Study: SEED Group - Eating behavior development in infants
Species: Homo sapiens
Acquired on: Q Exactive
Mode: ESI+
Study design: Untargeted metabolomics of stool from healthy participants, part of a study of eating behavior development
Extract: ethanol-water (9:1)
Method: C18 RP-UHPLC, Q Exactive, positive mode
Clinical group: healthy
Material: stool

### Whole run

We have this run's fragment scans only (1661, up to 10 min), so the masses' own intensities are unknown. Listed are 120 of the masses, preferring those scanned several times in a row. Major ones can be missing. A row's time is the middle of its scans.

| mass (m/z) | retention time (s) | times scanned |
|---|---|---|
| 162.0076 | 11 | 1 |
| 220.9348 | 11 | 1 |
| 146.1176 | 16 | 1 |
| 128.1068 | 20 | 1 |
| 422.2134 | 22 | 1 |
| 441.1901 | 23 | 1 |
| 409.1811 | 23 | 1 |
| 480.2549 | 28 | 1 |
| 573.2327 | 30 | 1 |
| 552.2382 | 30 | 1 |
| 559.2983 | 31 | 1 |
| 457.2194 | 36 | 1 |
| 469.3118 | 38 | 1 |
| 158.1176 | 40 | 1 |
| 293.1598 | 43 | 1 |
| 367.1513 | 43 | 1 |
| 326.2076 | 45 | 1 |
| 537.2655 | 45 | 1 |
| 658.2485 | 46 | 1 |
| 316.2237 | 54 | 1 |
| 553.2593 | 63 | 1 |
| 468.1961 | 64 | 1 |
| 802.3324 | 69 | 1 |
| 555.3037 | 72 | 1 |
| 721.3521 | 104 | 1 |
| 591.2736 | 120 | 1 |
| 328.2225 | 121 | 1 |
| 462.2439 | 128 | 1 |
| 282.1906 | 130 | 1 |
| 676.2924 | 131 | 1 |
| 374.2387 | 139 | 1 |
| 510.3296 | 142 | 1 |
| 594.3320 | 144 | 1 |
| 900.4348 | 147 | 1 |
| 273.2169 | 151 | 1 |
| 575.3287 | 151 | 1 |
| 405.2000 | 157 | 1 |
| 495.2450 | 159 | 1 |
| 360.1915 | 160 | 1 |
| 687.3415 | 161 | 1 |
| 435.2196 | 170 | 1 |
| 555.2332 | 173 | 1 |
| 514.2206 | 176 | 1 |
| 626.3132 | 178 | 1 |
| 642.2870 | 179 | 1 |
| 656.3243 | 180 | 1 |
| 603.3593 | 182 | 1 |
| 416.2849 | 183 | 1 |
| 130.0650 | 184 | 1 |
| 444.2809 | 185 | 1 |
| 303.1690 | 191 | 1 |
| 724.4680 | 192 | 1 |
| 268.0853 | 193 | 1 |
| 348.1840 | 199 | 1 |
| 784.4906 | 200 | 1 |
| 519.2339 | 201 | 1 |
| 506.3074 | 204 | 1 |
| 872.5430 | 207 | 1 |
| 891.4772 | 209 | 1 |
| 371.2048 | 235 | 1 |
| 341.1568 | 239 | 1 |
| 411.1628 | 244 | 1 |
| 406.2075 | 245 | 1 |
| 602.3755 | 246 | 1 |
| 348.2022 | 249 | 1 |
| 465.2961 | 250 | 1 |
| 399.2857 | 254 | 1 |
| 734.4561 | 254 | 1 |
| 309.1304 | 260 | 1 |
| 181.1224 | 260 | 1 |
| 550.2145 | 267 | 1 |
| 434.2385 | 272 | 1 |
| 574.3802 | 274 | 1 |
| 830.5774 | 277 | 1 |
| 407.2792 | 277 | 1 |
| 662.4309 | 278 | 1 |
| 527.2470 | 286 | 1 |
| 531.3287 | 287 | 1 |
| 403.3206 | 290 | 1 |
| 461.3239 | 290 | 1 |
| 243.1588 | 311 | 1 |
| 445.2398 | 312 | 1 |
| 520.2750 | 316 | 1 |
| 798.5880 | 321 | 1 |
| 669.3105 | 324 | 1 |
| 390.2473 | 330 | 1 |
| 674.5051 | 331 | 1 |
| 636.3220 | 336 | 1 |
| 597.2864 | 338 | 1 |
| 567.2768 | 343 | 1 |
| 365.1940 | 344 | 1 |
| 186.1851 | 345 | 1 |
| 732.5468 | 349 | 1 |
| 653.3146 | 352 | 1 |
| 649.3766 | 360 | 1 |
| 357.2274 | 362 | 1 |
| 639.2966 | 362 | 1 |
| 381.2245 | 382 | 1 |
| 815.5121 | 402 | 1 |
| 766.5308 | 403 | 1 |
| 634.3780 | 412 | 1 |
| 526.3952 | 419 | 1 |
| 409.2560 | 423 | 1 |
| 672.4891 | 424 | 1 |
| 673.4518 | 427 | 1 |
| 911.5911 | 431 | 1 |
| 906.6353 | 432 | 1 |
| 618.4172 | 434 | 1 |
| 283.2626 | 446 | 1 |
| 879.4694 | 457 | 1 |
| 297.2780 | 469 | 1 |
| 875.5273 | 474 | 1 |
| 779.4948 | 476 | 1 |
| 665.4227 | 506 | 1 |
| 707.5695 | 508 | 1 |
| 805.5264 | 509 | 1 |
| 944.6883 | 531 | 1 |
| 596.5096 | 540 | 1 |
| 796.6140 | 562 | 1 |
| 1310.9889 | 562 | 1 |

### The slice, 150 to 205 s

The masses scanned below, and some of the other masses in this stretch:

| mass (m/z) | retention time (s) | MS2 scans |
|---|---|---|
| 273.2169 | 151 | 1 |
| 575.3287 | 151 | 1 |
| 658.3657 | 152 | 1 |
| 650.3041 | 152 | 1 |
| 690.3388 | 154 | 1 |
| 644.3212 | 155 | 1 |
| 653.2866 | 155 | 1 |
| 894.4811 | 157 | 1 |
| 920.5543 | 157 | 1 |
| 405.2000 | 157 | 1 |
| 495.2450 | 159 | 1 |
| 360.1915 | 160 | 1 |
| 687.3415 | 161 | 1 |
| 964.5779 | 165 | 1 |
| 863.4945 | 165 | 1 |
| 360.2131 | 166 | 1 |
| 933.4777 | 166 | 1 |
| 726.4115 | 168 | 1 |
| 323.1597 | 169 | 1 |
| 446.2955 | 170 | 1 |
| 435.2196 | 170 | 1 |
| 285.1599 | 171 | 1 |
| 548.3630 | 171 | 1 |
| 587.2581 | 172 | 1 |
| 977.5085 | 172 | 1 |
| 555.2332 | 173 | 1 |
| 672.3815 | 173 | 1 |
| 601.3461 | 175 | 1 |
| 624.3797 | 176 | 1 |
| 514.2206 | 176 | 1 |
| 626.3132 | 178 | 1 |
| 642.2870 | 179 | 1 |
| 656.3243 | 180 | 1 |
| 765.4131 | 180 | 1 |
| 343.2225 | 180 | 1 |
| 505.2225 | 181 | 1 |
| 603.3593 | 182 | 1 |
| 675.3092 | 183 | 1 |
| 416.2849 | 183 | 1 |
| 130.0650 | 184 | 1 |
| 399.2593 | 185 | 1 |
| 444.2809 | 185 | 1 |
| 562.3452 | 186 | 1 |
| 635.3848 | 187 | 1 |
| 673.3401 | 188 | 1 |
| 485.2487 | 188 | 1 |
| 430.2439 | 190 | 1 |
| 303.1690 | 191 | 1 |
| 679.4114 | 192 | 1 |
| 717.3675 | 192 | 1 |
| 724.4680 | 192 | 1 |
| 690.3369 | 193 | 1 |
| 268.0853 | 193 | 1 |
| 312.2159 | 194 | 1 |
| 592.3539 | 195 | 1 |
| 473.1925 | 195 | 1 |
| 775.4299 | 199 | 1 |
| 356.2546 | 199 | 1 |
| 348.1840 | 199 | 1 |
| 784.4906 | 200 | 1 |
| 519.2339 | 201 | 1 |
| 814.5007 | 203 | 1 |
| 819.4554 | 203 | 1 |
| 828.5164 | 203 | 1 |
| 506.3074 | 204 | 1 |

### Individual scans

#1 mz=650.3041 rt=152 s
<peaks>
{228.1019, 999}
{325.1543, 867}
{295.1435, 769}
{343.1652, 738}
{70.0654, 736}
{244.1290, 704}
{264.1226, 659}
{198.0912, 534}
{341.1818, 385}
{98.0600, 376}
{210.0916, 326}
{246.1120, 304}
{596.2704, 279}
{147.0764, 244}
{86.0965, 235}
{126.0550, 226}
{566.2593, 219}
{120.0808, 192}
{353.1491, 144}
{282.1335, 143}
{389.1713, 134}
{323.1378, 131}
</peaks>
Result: By mass alone: 147.0764 C5H11N2O3+, 120.0808 C8H10N+, 86.0965 C5H12N+, 70.0654 C4H8N+. Often a marker: 120.0808 (phenylalanine immonium), 86.0965 (leucine or isoleucine immonium), 70.0654 (proline immonium); isomers are possible.

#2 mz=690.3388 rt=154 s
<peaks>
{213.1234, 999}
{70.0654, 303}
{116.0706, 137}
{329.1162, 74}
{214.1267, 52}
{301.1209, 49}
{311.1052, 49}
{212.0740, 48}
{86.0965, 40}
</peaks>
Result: C30H52N5O11S+; most likely C30H51N5O11S as [M+H]+. No structure assigned.
Peak assignments:
  70.0654: C4H8N+
  86.0965: C5H12N+
  116.0706: C5H10NO2+
  212.0740: C10H14NO2S+
  213.1234: C10H17N2O3+
Ranked candidates for C30H51N5O11S [M+H]+:
  CSCCC(NCC(=O)C(O)C(O)C(O)CO)C(=O)NC(C)C(=O)NC(CC(C)C)C(=O)N1CCCC1C(=O)N1CCCC1C(=O)O (in silico), p=0.20
  not listed, p=0.80

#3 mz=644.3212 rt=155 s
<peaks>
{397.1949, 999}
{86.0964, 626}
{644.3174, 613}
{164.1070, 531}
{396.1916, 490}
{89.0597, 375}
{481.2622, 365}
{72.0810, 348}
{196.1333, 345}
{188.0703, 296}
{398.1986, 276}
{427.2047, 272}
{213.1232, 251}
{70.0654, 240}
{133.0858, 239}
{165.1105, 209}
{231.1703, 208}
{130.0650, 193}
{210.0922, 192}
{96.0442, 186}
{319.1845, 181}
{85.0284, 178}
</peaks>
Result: By mass alone: 130.0650 C9H8N+, 89.0597 C4H9O2+, 86.0964 C5H12N+, 85.0284 C4H5O2+, 72.0810 C4H10N+, 70.0654 C4H8N+. Often a marker: 130.0650 (indole methylene), 89.0597 (polyethylene glycol unit), 86.0964 (leucine or isoleucine immonium); isomers are possible.

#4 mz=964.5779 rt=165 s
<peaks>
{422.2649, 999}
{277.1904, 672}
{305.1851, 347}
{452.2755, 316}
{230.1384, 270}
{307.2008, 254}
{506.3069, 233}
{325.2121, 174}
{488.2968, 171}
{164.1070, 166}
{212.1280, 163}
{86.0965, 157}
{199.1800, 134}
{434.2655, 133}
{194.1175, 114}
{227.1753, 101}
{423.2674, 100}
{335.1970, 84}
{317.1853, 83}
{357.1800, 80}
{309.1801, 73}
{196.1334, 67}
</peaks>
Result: By mass alone: 86.0965 C5H12N+. Often a marker: 86.0965 (leucine or isoleucine immonium); isomers are possible.

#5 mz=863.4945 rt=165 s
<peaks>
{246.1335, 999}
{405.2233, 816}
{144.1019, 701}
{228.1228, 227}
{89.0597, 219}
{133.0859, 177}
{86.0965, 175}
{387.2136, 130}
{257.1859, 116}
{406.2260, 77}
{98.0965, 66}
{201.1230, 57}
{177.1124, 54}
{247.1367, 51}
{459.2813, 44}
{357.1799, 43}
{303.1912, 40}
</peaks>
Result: By mass alone: 98.0965 C6H12N+, 89.0597 C4H9O2+, 86.0965 C5H12N+. Often a marker: 89.0597 (polyethylene glycol unit), 86.0965 (leucine or isoleucine immonium); isomers are possible.

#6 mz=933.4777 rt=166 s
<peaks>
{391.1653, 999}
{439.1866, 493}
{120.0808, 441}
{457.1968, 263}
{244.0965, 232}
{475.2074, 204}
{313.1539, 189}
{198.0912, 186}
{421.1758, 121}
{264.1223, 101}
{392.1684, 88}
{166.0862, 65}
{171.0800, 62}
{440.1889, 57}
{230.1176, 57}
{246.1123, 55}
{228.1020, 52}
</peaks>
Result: Ion formula probably C50H66N6NaO10+. This ion alone may not settle the call.
Peak assignments:
  120.0808: C8H10N+
  166.0862: C9H12NO2+
  171.0800: C12H11O+
  198.0912: C13H12NO+
  228.1020: C14H14NO2+
  230.1176: C14H16NO2+
  244.0965: C14H14NO3+
  246.1123: C14H16NO3+

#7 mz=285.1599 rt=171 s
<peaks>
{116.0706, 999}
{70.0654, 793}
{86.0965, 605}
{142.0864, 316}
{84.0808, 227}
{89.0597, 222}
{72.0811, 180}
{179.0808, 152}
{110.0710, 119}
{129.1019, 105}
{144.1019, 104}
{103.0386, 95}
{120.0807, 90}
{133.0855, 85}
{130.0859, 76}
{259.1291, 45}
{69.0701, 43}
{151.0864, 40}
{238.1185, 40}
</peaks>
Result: Composition C17H21N2O2+; not identified further. A better scan would help confirm this.
Peak assignments:
  69.0701: C5H9+
  70.0654: C4H8N+
  72.0811: C4H10N+
  84.0808: C5H10N+
  86.0965: C5H12N+
  116.0706: C5H10NO2+
  120.0807: C8H10N+
  129.1019: C6H13N2O+
  130.0859: C6H12NO2+
  142.0864: C7H12NO2+
  144.1019: C7H14NO2+
  151.0864: C8H11N2O+
  179.0808: C9H11N2O2+

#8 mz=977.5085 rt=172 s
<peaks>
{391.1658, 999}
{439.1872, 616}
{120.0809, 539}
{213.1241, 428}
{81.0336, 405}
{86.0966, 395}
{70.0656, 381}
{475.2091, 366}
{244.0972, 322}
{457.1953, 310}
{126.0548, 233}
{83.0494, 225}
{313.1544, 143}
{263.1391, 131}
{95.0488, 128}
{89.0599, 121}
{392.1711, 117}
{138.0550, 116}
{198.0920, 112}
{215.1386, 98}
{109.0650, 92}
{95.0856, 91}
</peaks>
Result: By mass alone: 138.0550 C7H8NO2+, 120.0809 C8H10N+, 109.0650 C7H9O+, 95.0856 C7H11+, 89.0599 C4H9O2+, 86.0966 C5H12N+, 83.0494 C5H7O+, 81.0336 C5H5O+, 70.0656 C4H8N+. Often a marker: 120.0809 (phenylalanine immonium), 86.0966 (leucine or isoleucine immonium), 70.0656 (proline immonium); isomers are possible.

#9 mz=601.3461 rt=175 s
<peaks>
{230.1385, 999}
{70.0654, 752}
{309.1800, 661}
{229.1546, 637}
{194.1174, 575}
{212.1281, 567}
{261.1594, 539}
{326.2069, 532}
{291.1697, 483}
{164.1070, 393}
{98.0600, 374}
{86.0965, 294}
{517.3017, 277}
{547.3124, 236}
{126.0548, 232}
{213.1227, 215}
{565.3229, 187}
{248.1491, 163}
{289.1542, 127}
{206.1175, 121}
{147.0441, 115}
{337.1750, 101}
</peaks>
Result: By mass alone: 86.0965 C5H12N+, 70.0654 C4H8N+. Often a marker: 86.0965 (leucine or isoleucine immonium), 70.0654 (proline immonium); isomers are possible.

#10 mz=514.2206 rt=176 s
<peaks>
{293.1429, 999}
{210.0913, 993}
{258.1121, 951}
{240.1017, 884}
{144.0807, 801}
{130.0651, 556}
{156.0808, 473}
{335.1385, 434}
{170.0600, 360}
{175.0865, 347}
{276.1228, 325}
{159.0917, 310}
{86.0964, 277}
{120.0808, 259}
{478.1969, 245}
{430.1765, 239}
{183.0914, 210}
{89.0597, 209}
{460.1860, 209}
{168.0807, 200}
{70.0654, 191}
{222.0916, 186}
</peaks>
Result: C26H32N3O8+; most likely C26H31N3O8 as [M+H]+. No structure assigned.
Peak assignments:
  70.0654: C4H8N+
  86.0964: C5H12N+
  89.0597: C4H9O2+
  120.0808: C8H10N+
  130.0651: C9H8N+
  144.0807: C10H10N+
  156.0808: C11H10N+
  159.0917: C10H11N2+
  168.0807: C12H10N+
  170.0600: C11H8NO+
  175.0865: C10H11N2O+
  183.0914: C12H11N2+
  210.0913: C14H12NO+
  222.0916: C15H12NO+
  240.1017: C15H14NO2+
  258.1121: C15H16NO3+
  276.1228: C15H18NO4+
  335.1385: C20H19N2O3+
  430.1765: C25H24N3O4+
  460.1860: C26H26N3O5+
  478.1969: C26H28N3O6+

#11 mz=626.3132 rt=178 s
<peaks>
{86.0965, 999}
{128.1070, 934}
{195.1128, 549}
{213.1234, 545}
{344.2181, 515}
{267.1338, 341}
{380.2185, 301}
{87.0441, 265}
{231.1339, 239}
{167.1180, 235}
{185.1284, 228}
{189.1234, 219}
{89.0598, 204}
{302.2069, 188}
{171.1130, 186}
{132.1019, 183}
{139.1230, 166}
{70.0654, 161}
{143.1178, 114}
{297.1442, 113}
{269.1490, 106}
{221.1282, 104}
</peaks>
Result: Losses from the precursor: C12H20O10 to 302.2069. By mass alone: 139.1230 C8H15N2+, 89.0598 C4H9O2+, 87.0441 C4H7O2+, 86.0965 C5H12N+, 70.0654 C4H8N+. Often a marker: 89.0598 (polyethylene glycol unit), 86.0965 (leucine or isoleucine immonium), 70.0654 (proline immonium); isomers are possible.

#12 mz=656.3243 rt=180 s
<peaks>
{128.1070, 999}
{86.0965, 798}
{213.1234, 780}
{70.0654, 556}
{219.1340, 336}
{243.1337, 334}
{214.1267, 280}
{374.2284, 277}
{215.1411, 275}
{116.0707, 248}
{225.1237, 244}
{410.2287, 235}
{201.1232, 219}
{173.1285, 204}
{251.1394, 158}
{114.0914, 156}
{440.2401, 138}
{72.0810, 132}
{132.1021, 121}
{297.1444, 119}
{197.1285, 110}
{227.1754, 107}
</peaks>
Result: Ion formula probably C28H46N7O11+. This spectrum alone may not be enough to confirm it.
Peak assignments:
  70.0654: C4H8N+
  72.0810: C4H10N+
  86.0965: C5H12N+
  114.0914: C6H12NO+
  116.0707: C5H10NO2+
  128.1070: C7H14NO+
  132.1021: C6H14NO2+
  173.1285: C8H17N2O2+
  197.1285: C10H17N2O2+
  201.1232: C9H17N2O3+
  213.1234: C10H17N2O3+
  215.1411: C13H17N3+•
  219.1340: C9H19N2O4+
  225.1237: C11H17N2O3+
  227.1754: C12H23N2O2+
  243.1337: C11H19N2O4+
  251.1394: C13H19N2O3+
  410.2287: C20H32N3O6+
  440.2401: C21H34N3O7+

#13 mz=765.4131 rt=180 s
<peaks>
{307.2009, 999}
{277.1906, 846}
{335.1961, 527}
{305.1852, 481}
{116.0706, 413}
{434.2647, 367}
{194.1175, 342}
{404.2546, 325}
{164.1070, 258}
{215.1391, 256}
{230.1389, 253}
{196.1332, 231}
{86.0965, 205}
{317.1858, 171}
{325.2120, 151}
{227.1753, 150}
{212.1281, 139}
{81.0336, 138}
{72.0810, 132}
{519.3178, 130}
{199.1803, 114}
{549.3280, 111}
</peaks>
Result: By mass alone: 116.0706 C5H10NO2+, 86.0965 C5H12N+, 81.0336 C5H5O+, 72.0810 C4H10N+. Often a marker: 86.0965 (leucine or isoleucine immonium); isomers are possible.

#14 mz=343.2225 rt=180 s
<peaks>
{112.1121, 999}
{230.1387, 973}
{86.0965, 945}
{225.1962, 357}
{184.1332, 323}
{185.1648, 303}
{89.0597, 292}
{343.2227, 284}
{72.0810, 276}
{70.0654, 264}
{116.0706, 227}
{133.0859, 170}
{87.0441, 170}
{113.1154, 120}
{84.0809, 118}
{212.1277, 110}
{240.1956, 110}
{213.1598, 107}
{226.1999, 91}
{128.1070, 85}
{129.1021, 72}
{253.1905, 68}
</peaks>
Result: C17H31N2O5+; most likely C17H30N2O5 as [M+H]+. No structure assigned.
Peak assignments:
  70.0654: C4H8N+
  72.0810: C4H10N+
  84.0809: C5H10N+
  86.0965: C5H12N+
  87.0441: C4H7O2+
  112.1121: C7H14N+
  116.0706: C5H10NO2+
  128.1070: C7H14NO+
  129.1021: C6H13N2O+
  184.1332: C10H18NO2+
  185.1648: C10H21N2O+
  212.1277: C11H18NO3+
  213.1598: C11H21N2O2+
  225.1962: C13H25N2O+
  230.1387: C11H20NO4+
  240.1956: C14H26NO2+
  253.1905: C14H25N2O2+
  343.2227: C17H31N2O5+ (precursor)

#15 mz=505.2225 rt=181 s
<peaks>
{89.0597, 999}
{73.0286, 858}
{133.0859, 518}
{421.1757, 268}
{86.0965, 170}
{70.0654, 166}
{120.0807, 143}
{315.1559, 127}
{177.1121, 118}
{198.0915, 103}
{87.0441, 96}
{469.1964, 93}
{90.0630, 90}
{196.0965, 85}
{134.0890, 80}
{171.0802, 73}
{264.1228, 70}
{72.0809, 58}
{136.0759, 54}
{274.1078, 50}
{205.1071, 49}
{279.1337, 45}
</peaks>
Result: By mass alone: 136.0759 C8H10NO+, 120.0807 C8H10N+, 89.0597 C4H9O2+, 87.0441 C4H7O2+, 86.0965 C5H12N+, 73.0286 C3H5O2+, 72.0809 C4H10N+, 70.0654 C4H8N+. Often a marker: 89.0597 (polyethylene glycol unit), 86.0965 (leucine or isoleucine immonium), 70.0654 (proline immonium); isomers are possible.

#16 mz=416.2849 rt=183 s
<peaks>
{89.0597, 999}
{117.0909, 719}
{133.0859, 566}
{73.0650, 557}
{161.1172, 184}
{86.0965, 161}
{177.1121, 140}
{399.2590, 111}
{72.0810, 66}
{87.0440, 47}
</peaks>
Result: [M+NH4]+ of C18H38O9, probably 3,6,9,12,15,18,21,24-octaoxahexacosan-1-ol, CCOCCOCCOCCOCCOCCOCCOCCOCCO.
Peak assignments:
  73.0650: C4H9O+ (*CCOCC)
  87.0440: C4H7O2+
  89.0597: C4H9O2+
  117.0909: C6H13O2+ (*CCOCCOCC)
  161.1172: C8H17O3+ (*CCOCCOCCOCC)
  177.1121: C8H17O4+
  399.2590: C18H39O9+
Ranked candidates for C18H38O9 [M+NH4]+:
  3,6,9,12,15,18,21,24-octaoxahexacosan-1-ol, CCOCCOCCOCCOCCOCCOCCOCCOCCO, p=0.74
  not listed, p=0.26

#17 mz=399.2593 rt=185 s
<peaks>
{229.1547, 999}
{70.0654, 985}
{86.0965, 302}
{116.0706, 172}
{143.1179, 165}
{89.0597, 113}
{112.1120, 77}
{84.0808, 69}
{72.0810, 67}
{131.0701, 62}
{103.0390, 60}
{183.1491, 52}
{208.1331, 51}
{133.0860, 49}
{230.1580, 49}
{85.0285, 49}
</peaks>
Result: Appears at about the same time as scan 16, and together they fit one molecule, C18H38O9, as [M+NH4]+ there and [M+H]+ here. Going by this scan only: Tentatively CCC(C)C(NC(=O)C1CCCN1C(=O)C(NC(=O)C(C)N)C(C)C)C(=O)O or a related isomer (C19H34N4O5, [M+H]+).
Peak assignments:
  70.0654: C4H8N+
  72.0810: C4H10N+
  84.0808: C5H10N+
  85.0285: C4H5O2+
  86.0965: C5H12N+
  103.0390: C4H7O3+
  112.1120: C7H14N+
  116.0706: C5H10NO2+
  131.0701: C6H11O3+
  143.1179: C7H15N2O+
  183.1491: C10H19N2O+
  208.1331: C12H18NO2+
  229.1547: C11H21N2O3+
Ranked candidates for C19H34N4O5 [M+H]+:
  CCC(C)C(NC(=O)C1CCCN1C(=O)C(NC(=O)C(C)N)C(C)C)C(=O)O, p=0.23
  CC(C)CC(NC(=O)C1CCCN1C(=O)C(NC(=O)C(C)N)C(C)C)C(=O)O (in silico), p=0.03
  not listed, p=0.74

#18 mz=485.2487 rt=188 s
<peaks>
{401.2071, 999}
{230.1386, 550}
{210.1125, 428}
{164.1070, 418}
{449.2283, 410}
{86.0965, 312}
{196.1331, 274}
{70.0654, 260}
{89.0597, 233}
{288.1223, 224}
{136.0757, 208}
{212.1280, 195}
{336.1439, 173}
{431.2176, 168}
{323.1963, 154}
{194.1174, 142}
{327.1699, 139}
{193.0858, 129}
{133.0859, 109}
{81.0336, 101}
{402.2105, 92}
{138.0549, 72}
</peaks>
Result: Losses from the precursor: 2 H2O to 449.2283, 3 H2O to 431.2176, C6H10O5 to 323.1963. Formula candidates: C23H37N2O9+, score 0.73. Top candidate: [M+H]+ of C23H36N2O9. Assuming C23H37N2O9+: fragment formulas: 449.2283 C23H33N2O7+, 431.2176 C23H31N2O6+, 401.2071 C22H29N2O5+, 336.1439 C17H22NO6+, 323.1963 C17H27N2O4+, 230.1386 C11H20NO4+, 212.1280 C11H18NO3+, 210.1125 C11H16NO3+, 196.1331 C11H18NO2+, 194.1174 C11H16NO2+, 193.0858 C11H13O3+, 164.1070 C10H14NO+, 138.0549 C7H8NO2+, 136.0757 C8H10NO+, 89.0597 C4H9O2+, 86.0965 C5H12N+, 81.0336 C5H5O+, 70.0654 C4H8N+.

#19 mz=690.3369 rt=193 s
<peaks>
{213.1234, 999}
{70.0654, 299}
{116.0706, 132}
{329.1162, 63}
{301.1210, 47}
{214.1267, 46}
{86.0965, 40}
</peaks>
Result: C30H52N5O11S+; most likely C30H51N5O11S as [M+H]+. No structure assigned.
Peak assignments:
  70.0654: C4H8N+
  86.0965: C5H12N+
  116.0706: C5H10NO2+
  213.1234: C10H17N2O3+
Ranked candidates for C30H51N5O11S [M+H]+:
  CSCCC(NCC(=O)C(O)C(O)C(O)CO)C(=O)NC(C)C(=O)NC(CC(C)C)C(=O)N1CCCC1C(=O)N1CCCC1C(=O)O (in silico), p=0.20
  not listed, p=0.80

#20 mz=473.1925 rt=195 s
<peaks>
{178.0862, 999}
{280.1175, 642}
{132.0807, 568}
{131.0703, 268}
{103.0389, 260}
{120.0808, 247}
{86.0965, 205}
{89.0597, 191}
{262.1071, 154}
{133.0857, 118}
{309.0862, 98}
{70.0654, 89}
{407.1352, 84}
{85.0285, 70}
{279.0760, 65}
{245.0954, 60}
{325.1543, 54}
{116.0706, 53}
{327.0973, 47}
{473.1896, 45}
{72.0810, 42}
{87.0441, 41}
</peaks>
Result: By mass alone: 132.0807 C9H10N+, 120.0808 C8H10N+, 116.0706 C5H10NO2+, 103.0389 C4H7O3+, 89.0597 C4H9O2+, 86.0965 C5H12N+, 85.0285 C4H5O2+, 70.0654 C4H8N+. Often a marker: 120.0808 (phenylalanine immonium), 89.0597 (polyethylene glycol unit), 86.0965 (leucine or isoleucine immonium); isomers are possible. Formula candidates: C24H29N2O8+, score 0.14.

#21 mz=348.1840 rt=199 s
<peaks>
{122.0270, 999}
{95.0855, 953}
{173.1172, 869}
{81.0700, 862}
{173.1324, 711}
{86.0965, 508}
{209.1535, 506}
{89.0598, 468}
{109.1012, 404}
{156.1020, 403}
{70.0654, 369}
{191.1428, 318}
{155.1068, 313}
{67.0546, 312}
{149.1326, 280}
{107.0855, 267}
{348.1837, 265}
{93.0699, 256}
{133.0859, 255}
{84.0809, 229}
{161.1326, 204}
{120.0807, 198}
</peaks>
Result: Ion formula probably C16H30NO5S+.
Peak assignments:
  67.0546: C5H7+
  70.0654: C4H8N+
  81.0700: C6H9+
  84.0809: C5H10N+
  86.0965: C5H12N+
  89.0598: C4H9O2+
  93.0699: C7H9+
  95.0855: C7H11+
  107.0855: C8H11+
  109.1012: C8H13+
  120.0807: C8H10N+
  122.0270: C3H8NO2S+
  149.1326: C11H17+
  155.1068: C9H15O2+
  156.1020: C8H14NO2+
  161.1326: C12H17+
  173.1172: C9H17O3+
  173.1324: C13H17+
  191.1428: C13H19O+
  209.1535: C13H21O2+
  348.1837: C16H30NO5S+ (precursor)

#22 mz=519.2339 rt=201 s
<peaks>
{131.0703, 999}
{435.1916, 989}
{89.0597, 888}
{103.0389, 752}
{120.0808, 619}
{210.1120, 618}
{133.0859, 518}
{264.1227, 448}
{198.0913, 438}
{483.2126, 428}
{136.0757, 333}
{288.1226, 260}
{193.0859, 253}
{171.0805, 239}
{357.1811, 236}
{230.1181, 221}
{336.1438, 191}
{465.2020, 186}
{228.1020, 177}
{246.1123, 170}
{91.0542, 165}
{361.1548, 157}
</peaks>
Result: Losses from the precursor: 2 H2O to 483.2126, 3 H2O to 465.2020, C6H10O5 to 357.1811. Formula candidates: C26H35N2O9+, score 0.57. Assuming C26H35N2O9+: peaks explained: 483.2126 C26H31N2O7+, 465.2020 C26H29N2O6+, 435.1916 C25H27N2O5+, 357.1811 C20H25N2O4+, 336.1438 C17H22NO6+, 288.1226 C16H18NO4+, 264.1227 C14H18NO4+, 246.1123 C14H16NO3+, 230.1181 C14H16NO2+, 228.1020 C14H14NO2+, 210.1120 C11H16NO3+, 198.0913 C13H12NO+, 193.0859 C11H13O3+, 171.0805 C12H11O+, 136.0757 C8H10NO+, 131.0703 C6H11O3+, 120.0808 C8H10N+, 103.0389 C4H7O3+, 91.0542 C7H7+, 89.0597 C4H9O2+.

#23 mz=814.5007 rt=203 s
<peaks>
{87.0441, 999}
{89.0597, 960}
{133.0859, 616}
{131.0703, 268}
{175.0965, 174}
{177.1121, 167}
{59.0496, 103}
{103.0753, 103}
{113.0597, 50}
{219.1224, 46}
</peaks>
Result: C35H76NO19+; most likely C35H72O19 as [M+NH4]+. No structure assigned. A better scan would help confirm this.
Peak assignments:
  59.0496: C3H7O+
  87.0441: C4H7O2+
  89.0597: C4H9O2+
  103.0753: C5H11O2+
  113.0597: C6H9O2+
  131.0703: C6H11O3+
  175.0965: C8H15O4+
  177.1121: C8H17O4+
  219.1224: C10H19O5+
Ranked candidates for C35H72O19 [M+NH4]+:
  OCCOCCOCCOCCOCCOCCOCCOCCOCCOCCOCCOCCOCCOCCOCCOCCOCC(O)CO (in silico), p=0.06
  OCCOCCOCCOCCOCC(COCCOCCOCCO)(COCCOCCOCCOCCO)COCCOCCOCCOCCO, p=0.04
  not listed, p=0.90

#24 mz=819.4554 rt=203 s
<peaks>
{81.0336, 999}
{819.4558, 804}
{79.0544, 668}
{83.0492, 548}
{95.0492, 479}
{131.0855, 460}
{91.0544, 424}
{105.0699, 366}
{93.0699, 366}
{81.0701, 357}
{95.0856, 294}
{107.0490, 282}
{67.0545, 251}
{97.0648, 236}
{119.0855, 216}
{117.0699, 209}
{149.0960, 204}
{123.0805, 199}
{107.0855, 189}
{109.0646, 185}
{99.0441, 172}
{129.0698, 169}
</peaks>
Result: Comes out with scan 23, and the two masses fit one molecule, C35H72O19, as [M+NH4]+ there and [M+Na]+ here. Going by this scan only: By mass alone: 131.0855 C10H11+, 129.0698 C10H9+, 119.0855 C9H11+, 117.0699 C9H9+, 107.0855 C8H11+, 105.0699 C8H9+, 99.0441 C5H7O2+, 95.0856 C7H11+, 93.0699 C7H9+, 91.0544 C7H7+, 83.0492 C5H7O+, 81.0701 C6H9+, 81.0336 C5H5O+, 79.0544 C6H7+, 67.0545 C5H7+. Often a marker: 91.0544 (benzyl or tropylium); isomers are possible.

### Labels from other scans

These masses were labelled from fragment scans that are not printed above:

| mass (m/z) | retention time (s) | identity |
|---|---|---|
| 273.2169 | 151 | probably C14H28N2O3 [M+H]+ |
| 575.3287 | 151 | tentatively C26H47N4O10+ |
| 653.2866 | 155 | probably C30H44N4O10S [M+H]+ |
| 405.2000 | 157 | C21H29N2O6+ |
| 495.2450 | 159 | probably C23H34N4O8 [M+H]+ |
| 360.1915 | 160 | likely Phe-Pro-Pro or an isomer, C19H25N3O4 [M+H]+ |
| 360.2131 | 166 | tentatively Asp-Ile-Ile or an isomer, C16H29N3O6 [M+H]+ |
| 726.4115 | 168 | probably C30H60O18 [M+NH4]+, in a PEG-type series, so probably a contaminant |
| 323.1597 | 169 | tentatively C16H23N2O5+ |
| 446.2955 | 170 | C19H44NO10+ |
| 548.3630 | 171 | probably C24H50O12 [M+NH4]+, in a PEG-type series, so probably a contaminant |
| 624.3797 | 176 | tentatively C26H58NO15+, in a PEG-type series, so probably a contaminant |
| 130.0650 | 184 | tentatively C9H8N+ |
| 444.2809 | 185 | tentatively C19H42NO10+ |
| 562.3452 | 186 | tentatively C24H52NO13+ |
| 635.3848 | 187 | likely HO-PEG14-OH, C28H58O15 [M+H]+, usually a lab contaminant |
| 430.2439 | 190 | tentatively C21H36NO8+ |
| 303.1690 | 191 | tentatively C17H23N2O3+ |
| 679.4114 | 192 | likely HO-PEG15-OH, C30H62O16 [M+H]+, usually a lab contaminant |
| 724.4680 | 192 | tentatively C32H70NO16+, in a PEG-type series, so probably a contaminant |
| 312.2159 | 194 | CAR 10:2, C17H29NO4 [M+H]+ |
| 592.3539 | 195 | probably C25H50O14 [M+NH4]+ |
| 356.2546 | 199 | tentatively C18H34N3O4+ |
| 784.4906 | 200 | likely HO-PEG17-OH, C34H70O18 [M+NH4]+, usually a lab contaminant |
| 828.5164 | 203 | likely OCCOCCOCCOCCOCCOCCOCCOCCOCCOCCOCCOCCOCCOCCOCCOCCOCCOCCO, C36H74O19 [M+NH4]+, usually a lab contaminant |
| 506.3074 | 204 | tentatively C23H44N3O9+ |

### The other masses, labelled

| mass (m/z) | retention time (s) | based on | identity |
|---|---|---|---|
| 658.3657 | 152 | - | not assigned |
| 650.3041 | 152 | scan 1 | not assigned |
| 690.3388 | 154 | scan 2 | probably C30H51N5O11S [M+H]+ |
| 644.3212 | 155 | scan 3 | not assigned |
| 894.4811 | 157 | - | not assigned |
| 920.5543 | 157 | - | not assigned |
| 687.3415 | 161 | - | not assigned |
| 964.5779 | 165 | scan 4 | not assigned |
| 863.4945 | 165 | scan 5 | not assigned |
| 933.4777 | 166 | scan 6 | tentatively C50H66N6NaO10+ |
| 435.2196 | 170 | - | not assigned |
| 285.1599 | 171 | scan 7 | probably C17H21N2O2+ |
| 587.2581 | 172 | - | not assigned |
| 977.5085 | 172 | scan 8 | not assigned |
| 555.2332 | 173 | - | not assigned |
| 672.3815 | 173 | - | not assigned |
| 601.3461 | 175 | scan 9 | not assigned |
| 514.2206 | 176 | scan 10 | probably C26H31N3O8 [M+H]+ |
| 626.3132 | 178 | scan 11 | not assigned |
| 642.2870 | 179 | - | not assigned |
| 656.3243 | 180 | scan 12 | tentatively C28H46N7O11+ |
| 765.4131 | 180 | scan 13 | not assigned |
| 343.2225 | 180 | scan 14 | probably C17H30N2O5 [M+H]+ |
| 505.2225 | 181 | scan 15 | not assigned |
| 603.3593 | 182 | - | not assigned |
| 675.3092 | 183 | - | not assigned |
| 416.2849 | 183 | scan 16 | likely 3,6,9,12,15,18,21,24-octaoxahexacosan-1-ol, C18H38O9 [M+NH4]+, usually a lab contaminant |
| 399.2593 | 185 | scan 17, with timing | tentatively CCC(C)C(NC(=O)C1CCCN1C(=O)C(NC(=O)C(C)N)C(C)C)C(=O)O or an isomer, C19H34N4O5 [M+H]+, though it may just be [M+H]+ of the molecule that gives 416.2849 (likely 3,6,9,12,15,18,21,24-octaoxahexacosan-1-ol), usually a lab contaminant |
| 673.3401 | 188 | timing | probably [M+K]+ of the molecule that gives 635.3848 (likely HO-PEG14-OH), usually a lab contaminant |
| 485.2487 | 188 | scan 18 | not assigned |
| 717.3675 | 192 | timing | probably [M+K]+ of the molecule that gives 679.4114 (likely HO-PEG15-OH), usually a lab contaminant |
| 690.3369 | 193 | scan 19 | probably C30H51N5O11S [M+H]+ |
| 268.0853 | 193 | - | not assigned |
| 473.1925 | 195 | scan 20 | not assigned |
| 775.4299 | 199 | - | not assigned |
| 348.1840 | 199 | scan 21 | tentatively C16H30NO5S+ |
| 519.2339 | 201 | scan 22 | not assigned |
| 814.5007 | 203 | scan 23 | probably C35H72O19 [M+NH4]+ |
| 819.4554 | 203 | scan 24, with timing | probably [M+Na]+ of the molecule that gives 814.5007 (C35H72O19) |

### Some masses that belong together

- At 187 s, 2 masses probably come from one molecule, likely HO-PEG14-OH (C28H58O15), usually a lab contaminant: 635.3848 [M+H]+ and 673.3401 [M+K]+.
- At 192 s, 2 masses probably come from one molecule, likely HO-PEG15-OH (C30H62O16), usually a lab contaminant: 679.4114 [M+H]+ and 717.3675 [M+K]+.
- At 203 s, 2 masses probably come from one molecule, C35H72O19: 814.5007 [M+NH4]+ and 819.4554 [M+Na]+.